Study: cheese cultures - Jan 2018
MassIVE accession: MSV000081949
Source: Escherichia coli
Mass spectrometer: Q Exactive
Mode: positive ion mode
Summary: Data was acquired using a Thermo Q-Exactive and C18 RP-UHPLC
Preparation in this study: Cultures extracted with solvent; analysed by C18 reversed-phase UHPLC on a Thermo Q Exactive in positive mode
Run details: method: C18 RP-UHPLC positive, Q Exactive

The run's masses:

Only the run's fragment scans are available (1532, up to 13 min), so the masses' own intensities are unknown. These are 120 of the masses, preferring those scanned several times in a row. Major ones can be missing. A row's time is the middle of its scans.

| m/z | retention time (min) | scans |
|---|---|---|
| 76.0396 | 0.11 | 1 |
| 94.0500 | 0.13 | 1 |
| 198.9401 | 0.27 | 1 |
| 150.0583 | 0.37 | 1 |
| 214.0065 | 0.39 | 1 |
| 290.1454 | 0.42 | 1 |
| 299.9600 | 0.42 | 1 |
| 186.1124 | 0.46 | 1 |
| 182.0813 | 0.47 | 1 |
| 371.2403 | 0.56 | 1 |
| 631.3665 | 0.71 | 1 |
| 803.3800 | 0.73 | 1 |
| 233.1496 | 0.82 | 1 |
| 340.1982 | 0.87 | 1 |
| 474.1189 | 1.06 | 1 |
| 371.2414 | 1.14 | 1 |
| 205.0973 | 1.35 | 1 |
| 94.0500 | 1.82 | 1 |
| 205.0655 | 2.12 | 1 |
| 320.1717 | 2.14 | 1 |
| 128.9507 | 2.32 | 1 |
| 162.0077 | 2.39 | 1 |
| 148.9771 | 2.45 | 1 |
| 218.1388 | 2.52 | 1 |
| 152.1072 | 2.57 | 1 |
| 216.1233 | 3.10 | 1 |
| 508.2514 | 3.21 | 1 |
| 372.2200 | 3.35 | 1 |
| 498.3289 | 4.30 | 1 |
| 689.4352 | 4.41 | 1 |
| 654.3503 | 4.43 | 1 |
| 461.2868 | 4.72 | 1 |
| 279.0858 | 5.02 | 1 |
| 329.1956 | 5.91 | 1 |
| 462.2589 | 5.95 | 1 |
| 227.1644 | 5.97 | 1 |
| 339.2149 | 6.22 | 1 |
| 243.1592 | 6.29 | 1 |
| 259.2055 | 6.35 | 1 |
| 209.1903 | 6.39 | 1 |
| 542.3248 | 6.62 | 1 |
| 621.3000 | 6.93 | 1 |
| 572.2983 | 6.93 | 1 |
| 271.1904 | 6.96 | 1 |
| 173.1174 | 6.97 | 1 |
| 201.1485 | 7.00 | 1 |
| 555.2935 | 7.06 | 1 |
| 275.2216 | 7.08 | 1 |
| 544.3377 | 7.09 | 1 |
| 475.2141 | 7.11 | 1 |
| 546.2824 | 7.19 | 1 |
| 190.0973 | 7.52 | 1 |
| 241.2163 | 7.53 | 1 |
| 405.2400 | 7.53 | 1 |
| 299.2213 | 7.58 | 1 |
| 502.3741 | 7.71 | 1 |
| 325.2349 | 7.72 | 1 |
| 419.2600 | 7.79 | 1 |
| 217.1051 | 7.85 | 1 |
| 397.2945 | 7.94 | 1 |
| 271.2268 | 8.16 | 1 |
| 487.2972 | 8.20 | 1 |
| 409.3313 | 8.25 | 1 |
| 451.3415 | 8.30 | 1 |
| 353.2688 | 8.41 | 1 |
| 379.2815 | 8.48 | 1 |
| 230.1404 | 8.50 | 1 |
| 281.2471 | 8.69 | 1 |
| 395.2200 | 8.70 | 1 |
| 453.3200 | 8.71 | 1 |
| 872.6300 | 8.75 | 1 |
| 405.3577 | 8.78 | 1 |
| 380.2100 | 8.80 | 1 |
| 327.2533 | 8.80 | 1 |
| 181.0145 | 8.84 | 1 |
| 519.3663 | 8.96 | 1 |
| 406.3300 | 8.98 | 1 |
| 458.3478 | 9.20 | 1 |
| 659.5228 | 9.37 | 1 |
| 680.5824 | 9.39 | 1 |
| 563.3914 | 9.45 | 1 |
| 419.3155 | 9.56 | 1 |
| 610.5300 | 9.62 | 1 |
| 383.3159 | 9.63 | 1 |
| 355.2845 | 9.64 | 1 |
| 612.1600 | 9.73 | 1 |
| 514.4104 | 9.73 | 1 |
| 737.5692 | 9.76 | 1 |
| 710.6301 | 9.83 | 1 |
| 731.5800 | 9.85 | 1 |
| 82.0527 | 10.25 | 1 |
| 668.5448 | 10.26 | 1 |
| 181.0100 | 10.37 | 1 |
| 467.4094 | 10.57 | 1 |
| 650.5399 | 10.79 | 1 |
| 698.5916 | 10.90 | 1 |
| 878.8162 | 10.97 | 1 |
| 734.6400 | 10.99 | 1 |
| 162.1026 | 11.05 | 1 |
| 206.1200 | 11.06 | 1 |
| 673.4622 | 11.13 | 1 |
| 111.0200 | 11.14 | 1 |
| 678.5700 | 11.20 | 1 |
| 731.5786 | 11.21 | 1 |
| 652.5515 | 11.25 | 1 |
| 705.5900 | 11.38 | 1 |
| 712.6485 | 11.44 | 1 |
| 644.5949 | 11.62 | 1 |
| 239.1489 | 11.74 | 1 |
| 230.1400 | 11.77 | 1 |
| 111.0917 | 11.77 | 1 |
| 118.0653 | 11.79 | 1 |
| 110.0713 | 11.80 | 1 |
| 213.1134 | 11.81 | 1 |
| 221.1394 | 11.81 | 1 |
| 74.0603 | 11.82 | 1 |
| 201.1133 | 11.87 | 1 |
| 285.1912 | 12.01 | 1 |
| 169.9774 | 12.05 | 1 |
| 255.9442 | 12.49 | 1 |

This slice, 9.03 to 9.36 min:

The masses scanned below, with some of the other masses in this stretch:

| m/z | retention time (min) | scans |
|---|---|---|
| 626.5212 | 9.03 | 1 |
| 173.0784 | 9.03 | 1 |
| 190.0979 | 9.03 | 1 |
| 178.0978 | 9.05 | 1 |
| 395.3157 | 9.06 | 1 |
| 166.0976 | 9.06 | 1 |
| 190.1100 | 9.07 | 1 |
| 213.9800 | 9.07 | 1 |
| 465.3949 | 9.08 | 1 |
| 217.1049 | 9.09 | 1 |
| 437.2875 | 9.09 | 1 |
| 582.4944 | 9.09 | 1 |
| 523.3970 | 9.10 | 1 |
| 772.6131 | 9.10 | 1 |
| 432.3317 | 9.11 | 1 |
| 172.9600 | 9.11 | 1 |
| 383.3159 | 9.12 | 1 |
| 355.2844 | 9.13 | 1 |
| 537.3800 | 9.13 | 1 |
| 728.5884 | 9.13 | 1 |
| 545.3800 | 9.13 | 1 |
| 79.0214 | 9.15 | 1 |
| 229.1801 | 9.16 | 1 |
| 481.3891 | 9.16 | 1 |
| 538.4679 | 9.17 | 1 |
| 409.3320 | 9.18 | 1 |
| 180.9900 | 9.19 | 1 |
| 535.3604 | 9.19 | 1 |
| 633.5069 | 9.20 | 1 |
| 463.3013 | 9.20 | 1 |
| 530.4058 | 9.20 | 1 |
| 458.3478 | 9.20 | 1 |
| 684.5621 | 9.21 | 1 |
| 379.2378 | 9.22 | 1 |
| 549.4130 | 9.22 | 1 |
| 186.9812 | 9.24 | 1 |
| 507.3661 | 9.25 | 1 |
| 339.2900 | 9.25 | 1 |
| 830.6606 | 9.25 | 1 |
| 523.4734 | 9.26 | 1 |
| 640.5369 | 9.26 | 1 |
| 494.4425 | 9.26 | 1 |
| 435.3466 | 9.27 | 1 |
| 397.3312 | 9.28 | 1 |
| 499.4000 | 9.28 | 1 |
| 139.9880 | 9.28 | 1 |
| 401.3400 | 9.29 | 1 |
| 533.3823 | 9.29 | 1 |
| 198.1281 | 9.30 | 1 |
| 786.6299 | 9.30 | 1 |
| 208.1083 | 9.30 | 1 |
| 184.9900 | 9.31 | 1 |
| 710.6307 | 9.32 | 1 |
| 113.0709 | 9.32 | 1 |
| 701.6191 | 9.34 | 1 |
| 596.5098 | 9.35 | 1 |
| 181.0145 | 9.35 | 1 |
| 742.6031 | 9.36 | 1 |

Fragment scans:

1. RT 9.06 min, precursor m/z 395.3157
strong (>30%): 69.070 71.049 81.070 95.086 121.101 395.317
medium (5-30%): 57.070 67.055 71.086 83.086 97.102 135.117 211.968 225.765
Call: Ion formula C24H43O4+; adduct and structure open.
Peak formulas, by exact mass: 57.070 C4H9+; 67.055 C5H7+; 69.070 C5H9+; 71.049 C4H7O+; 71.086 C5H11+; 81.070 C6H9+; 83.086 C6H11+; 95.086 C7H11+; 97.102 C7H13+; 121.101 C9H13+; 135.117 C10H15+; 395.317 C24H43O4+ precursor

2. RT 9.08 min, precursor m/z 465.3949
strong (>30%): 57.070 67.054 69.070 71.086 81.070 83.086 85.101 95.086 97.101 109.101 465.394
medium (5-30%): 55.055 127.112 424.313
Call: Ion C29H53O4+, likely [M+H-H2O]+ of C29H54O5; structure open. Class: Glycerolipids.
Peak formulas, by exact mass: 55.055 C4H7+; 57.070 C4H9+; 67.054 C5H7+; 69.070 C5H9+; 71.086 C5H11+; 81.070 C6H9+; 83.086 C6H11+; 85.101 C6H13+; 95.086 C7H11+; 97.101 C7H13+; 109.101 C8H13+; 127.112 C8H15O+; 465.394 C29H53O4+ precursor

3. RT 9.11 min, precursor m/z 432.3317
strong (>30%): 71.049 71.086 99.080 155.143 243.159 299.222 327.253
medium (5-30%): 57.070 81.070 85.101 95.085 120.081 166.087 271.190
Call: Ion C23H46NO6+, likely [M+NH4]+ of C23H42O6; structure open. Class: Glycerolipids.
Peak formulas, by exact mass: 57.070 C4H9+; 71.049 C4H7O+; 71.086 C5H11+; 81.070 C6H9+; 85.101 C6H13+; 95.085 C7H11+; 99.080 C6H11O+; 155.143 C10H19O+; 166.087 C9H12NO2+; 243.159 C13H23O4+; 271.190 C15H27O4+; 299.222 C17H31O4+; 327.253 C19H35O4+

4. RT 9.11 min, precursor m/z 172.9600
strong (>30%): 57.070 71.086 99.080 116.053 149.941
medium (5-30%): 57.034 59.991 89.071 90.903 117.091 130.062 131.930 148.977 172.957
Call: Reads as inorganic or metal-containing ion. A better scan would help confirm this.

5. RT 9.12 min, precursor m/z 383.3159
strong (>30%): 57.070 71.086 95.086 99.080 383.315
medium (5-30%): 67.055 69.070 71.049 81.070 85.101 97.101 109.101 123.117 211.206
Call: Ion formula C23H43O4+; adduct and structure open. Class: Glycerolipids.
Peak formulas, by exact mass: 57.070 C4H9+; 67.055 C5H7+; 69.070 C5H9+; 71.049 C4H7O+; 71.086 C5H11+; 81.070 C6H9+; 85.101 C6H13+; 95.086 C7H11+; 97.101 C7H13+; 99.080 C6H11O+; 109.101 C8H13+; 123.117 C9H15+; 211.206 C14H27O+; 383.315 C23H43O4+ precursor

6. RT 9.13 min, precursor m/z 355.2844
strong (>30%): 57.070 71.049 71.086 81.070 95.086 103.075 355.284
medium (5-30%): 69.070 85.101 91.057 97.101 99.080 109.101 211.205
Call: Tentative composition C21H39O4+.
Peak formulas, by exact mass: 57.070 C4H9+; 69.070 C5H9+; 71.049 C4H7O+; 71.086 C5H11+; 81.070 C6H9+; 85.101 C6H13+; 95.086 C7H11+; 97.101 C7H13+; 99.080 C6H11O+; 103.075 C5H11O2+; 109.101 C8H13+; 355.284 C21H39O4+ precursor

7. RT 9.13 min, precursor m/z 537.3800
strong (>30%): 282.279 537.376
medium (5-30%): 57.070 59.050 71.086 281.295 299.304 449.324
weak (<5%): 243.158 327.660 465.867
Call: Small ions: 71.086 C5H11+, 59.050 C3H7O+, 57.070 C4H9+. No formula scored well. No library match.

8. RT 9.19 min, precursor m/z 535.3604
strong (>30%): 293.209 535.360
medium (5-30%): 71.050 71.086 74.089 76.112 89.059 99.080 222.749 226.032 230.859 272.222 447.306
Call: Small ions: 99.080 C6H11O+, 89.059 C4H9O2+, 71.086 C5H11+, 71.050 C4H7O+. No formula scored well. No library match.

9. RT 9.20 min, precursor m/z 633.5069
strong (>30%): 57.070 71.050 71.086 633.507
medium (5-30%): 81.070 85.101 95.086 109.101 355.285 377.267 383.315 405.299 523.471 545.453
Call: Ion C37H70NaO6+, likely [M+Na]+ of C37H70O6; structure open. Class: Glycerolipids.
Peak formulas, by exact mass: 57.070 C4H9+; 71.050 C4H7O+; 71.086 C5H11+; 81.070 C6H9+; 85.101 C6H13+; 95.086 C7H11+; 109.101 C8H13+; 355.285 C21H39O4+; 377.267 C21H38NaO4+; 405.299 C23H42NaO4+; 545.453 C33H62NaO4+ (loss of C4H8O2); 633.507 C37H70NaO6+ precursor

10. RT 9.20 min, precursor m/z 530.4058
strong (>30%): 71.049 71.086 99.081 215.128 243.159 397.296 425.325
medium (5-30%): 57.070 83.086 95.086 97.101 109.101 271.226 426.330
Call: Tentative formulas, best first: C29H56NO7+, score 0.84. Under C29H56NO7+: assigned product ions: 425.325 C25H45O5+, 397.296 C23H41O5+, 271.226 C16H31O3+, 243.159 C13H23O4+, 215.128 C11H19O4+, 109.101 C8H13+, 99.081 C6H11O+, 97.101 C7H13+, 95.086 C7H11+, 83.086 C6H11+, 71.086 C5H11+, 71.049 C4H7O+, 57.070 C4H9+. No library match.

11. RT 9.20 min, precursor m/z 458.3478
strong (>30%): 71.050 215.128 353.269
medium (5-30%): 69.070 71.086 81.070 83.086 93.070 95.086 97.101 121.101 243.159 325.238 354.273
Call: Tentative composition C25H48NO6+.
Peak formulas, by exact mass: 69.070 C5H9+; 71.050 C4H7O+; 71.086 C5H11+; 81.070 C6H9+; 83.086 C6H11+; 93.070 C7H9+; 95.086 C7H11+; 97.101 C7H13+; 121.101 C9H13+; 215.128 C11H19O4+; 243.159 C13H23O4+; 325.238 C19H33O4+; 353.269 C21H37O4+

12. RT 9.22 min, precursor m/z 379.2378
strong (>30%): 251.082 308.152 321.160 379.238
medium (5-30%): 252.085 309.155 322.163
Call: Ion C24H31N2O2+, likely [M+H]+ of C24H30N2O2; structure open. Class: Anthracenes.
Peak formulas, by exact mass: 251.082 C15H11N2O2+; 308.152 C19H20N2O2+•; 321.160 C20H21N2O2+ (loss of C4H10); 379.238 C24H31N2O2+ precursor
Possible structures for C24H30N2O2 [M+H]+ (probability): 1,4-bis(pentylamino)anthracene-9,10-dione, CCCCCNc1ccc(NCCCCC)c2c1C(=O)c1ccccc1C2=O (0.48); 1,4-bis(3-methylbutylamino)anthracene-9,10-dione, CC(C)CCNc1ccc(NCCC(C)C)c2c1C(=O)c1ccccc1C2=O (0.05); 1,4-bis(2-methylbutylamino)anthracene-9,10-dione, CCC(C)CNc1ccc(NCC(C)CC)c2c1C(=O)c1ccccc1C2=O (0.04); 1,5-bis(pentylamino)anthracene-9,10-dione, CCCCCNc1cccc2c1C(=O)c1cccc(NCCCCC)c1C2=O (0.03); none of these (0.40)

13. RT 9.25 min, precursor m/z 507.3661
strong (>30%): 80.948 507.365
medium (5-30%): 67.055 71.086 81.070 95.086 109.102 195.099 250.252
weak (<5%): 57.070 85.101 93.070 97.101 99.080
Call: Ion formula C28H52NaO6+; adduct and structure open. A better scan would help confirm this.

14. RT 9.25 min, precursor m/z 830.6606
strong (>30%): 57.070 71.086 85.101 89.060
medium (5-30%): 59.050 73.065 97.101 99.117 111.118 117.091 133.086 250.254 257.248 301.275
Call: Tentative composition C43H92NO13+.
Peak formulas, by exact mass: 57.070 C4H9+; 59.050 C3H7O+; 71.086 C5H11+; 73.065 C4H9O+; 85.101 C6H13+; 89.060 C4H9O2+; 97.101 C7H13+; 99.117 C7H15+; 111.118 C8H15+; 117.091 C6H13O2+; 133.086 C6H13O3+; 250.254 C17H32N+; 257.248 C16H33O2+; 301.275 C18H37O3+

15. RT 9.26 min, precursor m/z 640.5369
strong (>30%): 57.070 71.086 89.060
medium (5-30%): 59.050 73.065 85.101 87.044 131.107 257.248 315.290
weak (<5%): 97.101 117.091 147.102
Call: Ion C34H74NO9+, likely [M+NH4]+ of C34H70O9; structure open. Class: Organooxygen compounds.
Peak formulas, by exact mass: 57.070 C4H9+; 59.050 C3H7O+; 71.086 C5H11+; 73.065 C4H9O+; 85.101 C6H13+; 87.044 C4H7O2+; 97.101 C7H13+; 117.091 C6H13O2+; 131.107 C7H15O2+; 147.102 C7H15O3+; 257.248 C16H33O2+; 315.290 C19H39O3+
Possible structures for C34H70O9 [M+NH4]+ (probability): CCCCCCCCCCCCOCC(C)OCC(C)OCC(C)OCC(C)OCC(C)OCC(C)OCCOCCO (0.24); CCCCCCCCCCCCCOCC(C)OCC(C)OCC(C)OCC(C)OCC(C)OCCOCCOCCO (0.04); none of these (0.72)

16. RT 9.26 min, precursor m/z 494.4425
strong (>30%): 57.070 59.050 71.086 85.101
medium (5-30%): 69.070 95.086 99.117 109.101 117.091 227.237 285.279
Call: Ion C27H60NO6+, likely [M+NH4]+ of C27H56O6; structure open.
Peak formulas, by exact mass: 57.070 C4H9+; 59.050 C3H7O+; 69.070 C5H9+; 71.086 C5H11+; 85.101 C6H13+; 95.086 C7H11+; 99.117 C7H15+; 109.101 C8H13+; 117.091 C6H13O2+; 227.237 C15H31O+
Possible structures for C27H56O6 [M+NH4]+ (probability): CCCCCCCCCCCCOCC(C)OCC(C)OCC(C)OCC(C)OCC(C)O (in silico) (0.19); CCCCCCCCCCCCOC(C)COC(C)COC(C)COC(C)COC(C)CO (0.12); none of these (0.69)

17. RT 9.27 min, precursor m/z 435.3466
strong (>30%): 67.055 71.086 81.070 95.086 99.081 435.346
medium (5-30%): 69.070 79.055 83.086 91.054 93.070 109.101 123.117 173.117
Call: Ion formula C27H47O4+; adduct and structure open.
Peak formulas, by exact mass: 67.055 C5H7+; 69.070 C5H9+; 71.086 C5H11+; 79.055 C6H7+; 81.070 C6H9+; 83.086 C6H11+; 91.054 C7H7+; 93.070 C7H9+; 95.086 C7H11+; 99.081 C6H11O+; 109.101 C8H13+; 123.117 C9H15+; 173.117 C9H17O3+; 435.346 C27H47O4+ precursor

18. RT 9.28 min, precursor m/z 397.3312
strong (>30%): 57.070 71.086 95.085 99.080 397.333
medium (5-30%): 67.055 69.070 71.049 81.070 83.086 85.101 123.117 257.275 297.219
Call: Ion C24H45O4+, likely [M+H-H2O]+ of C24H46O5; structure open.
Peak formulas, by exact mass: 57.070 C4H9+; 67.055 C5H7+; 69.070 C5H9+; 71.049 C4H7O+; 71.086 C5H11+; 81.070 C6H9+; 83.086 C6H11+; 85.101 C6H13+; 95.085 C7H11+; 99.080 C6H11O+; 123.117 C9H15+; 397.333 C24H45O4+ precursor

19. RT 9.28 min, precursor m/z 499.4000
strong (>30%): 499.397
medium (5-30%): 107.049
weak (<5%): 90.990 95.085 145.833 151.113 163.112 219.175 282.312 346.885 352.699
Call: Small ions: 163.112 C11H15O+, 107.049 C7H7O+, 95.085 C7H11+. Tentative formulas, best first: C29H55O6+, score 0.40. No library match.

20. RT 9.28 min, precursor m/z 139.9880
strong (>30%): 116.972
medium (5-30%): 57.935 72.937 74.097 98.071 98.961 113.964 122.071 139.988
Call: Likely nickel adduct ion: NiC4H6N2+.

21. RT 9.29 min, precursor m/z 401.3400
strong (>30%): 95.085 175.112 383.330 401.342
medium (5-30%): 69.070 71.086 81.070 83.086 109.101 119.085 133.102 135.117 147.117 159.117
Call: Ion formula C27H45O2+; adduct and structure open. Class: Steroids and steroid derivatives.
Peak formulas, by exact mass: 69.070 C5H9+; 71.086 C5H11+; 81.070 C6H9+; 83.086 C6H11+; 95.085 C7H11+; 109.101 C8H13+; 119.085 C9H11+; 133.102 C10H13+; 135.117 C10H15+; 147.117 C11H15+; 159.117 C12H15+; 175.112 C12H15O+; 383.330 C27H43O+ (loss of H2O); 401.342 C27H45O2+ precursor

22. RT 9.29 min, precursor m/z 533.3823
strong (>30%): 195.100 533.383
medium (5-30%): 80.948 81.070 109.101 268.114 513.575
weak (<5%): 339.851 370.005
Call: Small ions: 109.101 C8H13+, 81.070 C6H9+. No formula scored well. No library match.

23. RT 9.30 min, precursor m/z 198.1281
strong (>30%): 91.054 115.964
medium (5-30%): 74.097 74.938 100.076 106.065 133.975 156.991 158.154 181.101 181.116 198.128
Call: Ion formula C14H16N+; adduct and structure open.

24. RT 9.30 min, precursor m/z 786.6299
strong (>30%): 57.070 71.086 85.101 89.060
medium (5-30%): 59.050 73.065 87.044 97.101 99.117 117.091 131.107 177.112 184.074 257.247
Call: Ion C41H88NO12+, likely [M+NH4]+ of C41H84O12; structure open.
Peak formulas, by exact mass: 57.070 C4H9+; 59.050 C3H7O+; 71.086 C5H11+; 73.065 C4H9O+; 85.101 C6H13+; 87.044 C4H7O2+; 97.101 C7H13+; 99.117 C7H15+; 117.091 C6H13O2+; 131.107 C7H15O2+; 257.247 C16H33O2+
Possible structures for C41H84O12 [M+NH4]+ (probability): CCCCCCCCCCCCOCC(C)OCC(C)OCC(C)OCC(C)OCC(C)OCC(C)OCC(C)OCCOCCOCCOCCO (in silico) (0.09); CCCCCCCCCCCCCCOCC(C)OCC(C)OCC(C)OCC(C)OCC(C)OCCOCCOCCOCCOCCOCCO (0.07); CCCCCCCCCCCCCOCC(C)OCC(C)OCC(C)OCC(C)OCC(C)OCC(C)OCCOCCOCCOCCOCCO (0.07); none of these (0.77)

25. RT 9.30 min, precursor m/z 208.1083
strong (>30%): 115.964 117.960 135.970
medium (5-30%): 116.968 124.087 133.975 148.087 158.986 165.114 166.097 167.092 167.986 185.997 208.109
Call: Ion formula C10H14N3O2+; adduct and structure open. Another ion of the same compound would help confirm this. Some main peaks are unassigned, so the spectrum may be mixed.

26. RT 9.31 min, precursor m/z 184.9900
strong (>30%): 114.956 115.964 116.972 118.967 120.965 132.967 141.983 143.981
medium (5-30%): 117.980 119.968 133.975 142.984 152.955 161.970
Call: Reads as inorganic or metal-containing ion.

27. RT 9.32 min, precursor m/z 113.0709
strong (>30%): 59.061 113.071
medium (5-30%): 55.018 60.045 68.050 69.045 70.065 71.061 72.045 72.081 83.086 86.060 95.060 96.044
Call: Ion C5H9N2O+, likely [M+H]+ of C5H8N2O; structure open.
Peak formulas, by exact mass: 55.018 C3H3O+ (loss of C2H6N2); 59.061 C2H7N2+ (loss of C3H2O); 60.045 C2H6NO+ (loss of C3H3N); 68.050 C4H6N+ (loss of CH3NO); 69.045 C3H5N2+ (loss of C2H4O); 70.065 C4H8N+ (loss of HNCO); 71.061 C3H7N2+ (loss of C2H2O); 72.045 C3H6NO+ (loss of C2H3N); 86.060 C4H8NO+ (loss of HCN); 95.060 C5H7N2+ (loss of H2O); 96.044 C5H6NO+ (loss of NH3); 113.071 C5H9N2O+ precursor
Possible structures for C5H8N2O [M+H]+ (probability): 2-methyl-4,5-dihydro-1H-pyrimidin-6-one, CC1=NCCC(=O)N1 (0.09); N-(1-aminoethylidene)prop-2-enamide, C=CC(=O)N=C(C)N (0.04); 6-Methyl-2,3,4,5-tetrahydropyridazin-3-one, CC1=NNC(=O)CC1 (0.04); none of these (0.83)

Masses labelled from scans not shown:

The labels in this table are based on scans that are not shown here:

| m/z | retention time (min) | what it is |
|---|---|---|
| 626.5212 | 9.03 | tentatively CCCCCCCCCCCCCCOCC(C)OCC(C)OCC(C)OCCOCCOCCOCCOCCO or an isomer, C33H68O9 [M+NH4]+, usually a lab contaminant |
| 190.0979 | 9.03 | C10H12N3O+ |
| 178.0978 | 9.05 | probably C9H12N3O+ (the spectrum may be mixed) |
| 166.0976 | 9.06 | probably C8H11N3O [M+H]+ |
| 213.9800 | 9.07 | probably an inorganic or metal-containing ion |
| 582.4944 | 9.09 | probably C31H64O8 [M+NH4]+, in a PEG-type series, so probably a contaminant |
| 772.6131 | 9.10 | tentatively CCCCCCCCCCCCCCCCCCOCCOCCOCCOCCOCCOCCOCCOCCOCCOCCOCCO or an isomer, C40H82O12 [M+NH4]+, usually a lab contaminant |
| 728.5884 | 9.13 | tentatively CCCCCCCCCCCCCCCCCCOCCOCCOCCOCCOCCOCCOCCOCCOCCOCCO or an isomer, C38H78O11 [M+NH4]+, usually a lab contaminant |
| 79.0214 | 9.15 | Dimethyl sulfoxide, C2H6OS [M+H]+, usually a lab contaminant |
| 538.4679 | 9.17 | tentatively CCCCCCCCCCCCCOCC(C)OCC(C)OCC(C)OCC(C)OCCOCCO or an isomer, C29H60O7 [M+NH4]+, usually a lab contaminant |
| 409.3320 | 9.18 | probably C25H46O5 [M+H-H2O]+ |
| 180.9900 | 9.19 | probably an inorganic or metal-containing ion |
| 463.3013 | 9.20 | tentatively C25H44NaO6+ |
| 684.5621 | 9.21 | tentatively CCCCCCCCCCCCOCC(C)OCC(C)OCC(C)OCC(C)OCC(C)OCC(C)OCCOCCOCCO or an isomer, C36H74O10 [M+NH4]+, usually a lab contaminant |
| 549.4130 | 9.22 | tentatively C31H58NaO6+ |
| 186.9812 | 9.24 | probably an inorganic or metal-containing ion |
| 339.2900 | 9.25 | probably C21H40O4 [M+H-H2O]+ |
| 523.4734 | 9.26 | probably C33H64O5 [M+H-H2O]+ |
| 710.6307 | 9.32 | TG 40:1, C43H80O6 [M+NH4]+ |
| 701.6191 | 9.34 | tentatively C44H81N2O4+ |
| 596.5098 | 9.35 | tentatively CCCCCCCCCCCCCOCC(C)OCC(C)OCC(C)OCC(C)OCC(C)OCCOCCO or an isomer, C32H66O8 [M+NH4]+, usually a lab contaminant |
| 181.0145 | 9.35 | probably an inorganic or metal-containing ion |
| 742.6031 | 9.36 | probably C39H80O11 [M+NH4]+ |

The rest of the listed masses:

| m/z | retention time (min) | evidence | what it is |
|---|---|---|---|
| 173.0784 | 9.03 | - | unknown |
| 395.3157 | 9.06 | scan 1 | C24H43O4+ |
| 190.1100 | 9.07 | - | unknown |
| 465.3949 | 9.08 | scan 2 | probably C29H54O5 [M+H-H2O]+ |
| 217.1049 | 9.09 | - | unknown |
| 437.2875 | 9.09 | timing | probably [M+Na]+ of the molecule that gives 432.3317 (C23H42O6) |
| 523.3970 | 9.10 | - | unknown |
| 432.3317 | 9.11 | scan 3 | probably C23H42O6 [M+NH4]+ |
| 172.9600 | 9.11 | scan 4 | probably an inorganic or metal-containing ion |
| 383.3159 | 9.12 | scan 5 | C23H43O4+ |
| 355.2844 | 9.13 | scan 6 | tentatively C21H39O4+ |
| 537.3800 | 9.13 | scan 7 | unknown |
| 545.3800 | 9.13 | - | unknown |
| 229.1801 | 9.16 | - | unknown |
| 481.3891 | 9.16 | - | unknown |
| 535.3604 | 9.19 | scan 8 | unknown |
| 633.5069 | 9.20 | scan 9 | probably C37H70O6 [M+Na]+ |
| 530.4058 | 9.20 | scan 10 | unknown |
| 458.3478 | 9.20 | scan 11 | tentatively C25H48NO6+ |
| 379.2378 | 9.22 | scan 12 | probably C24H30N2O2 [M+H]+ |
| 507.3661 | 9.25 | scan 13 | probably C28H52NaO6+ |
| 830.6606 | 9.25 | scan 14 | tentatively C43H92NO13+ |
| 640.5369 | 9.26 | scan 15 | probably C34H70O9 [M+NH4]+ |
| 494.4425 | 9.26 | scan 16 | probably C27H56O6 [M+NH4]+, in a PEG-type series, so probably a contaminant |
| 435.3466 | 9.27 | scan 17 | C27H47O4+ |
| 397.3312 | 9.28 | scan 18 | probably C24H46O5 [M+H-H2O]+ |
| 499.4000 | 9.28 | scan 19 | unknown |
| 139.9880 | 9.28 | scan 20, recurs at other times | probably a nickel adduct ion (perhaps background, or a peak's tail) |
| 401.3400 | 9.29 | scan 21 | C27H45O2+ |
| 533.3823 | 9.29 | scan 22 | unknown |
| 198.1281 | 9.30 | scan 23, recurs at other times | probably C14H16N+ (perhaps background, or a peak's tail) |
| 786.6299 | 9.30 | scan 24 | probably C41H84O12 [M+NH4]+ |
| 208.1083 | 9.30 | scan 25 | probably C10H14N3O2+ (the spectrum may be mixed) |
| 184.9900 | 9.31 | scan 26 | probably an inorganic or metal-containing ion |
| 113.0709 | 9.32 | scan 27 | probably C5H8N2O [M+H]+ |

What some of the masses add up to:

- At 9.11 min, 2 masses probably come from one molecule, C23H42O6: 432.3317 [M+NH4]+ and 437.2875 [M+Na]+.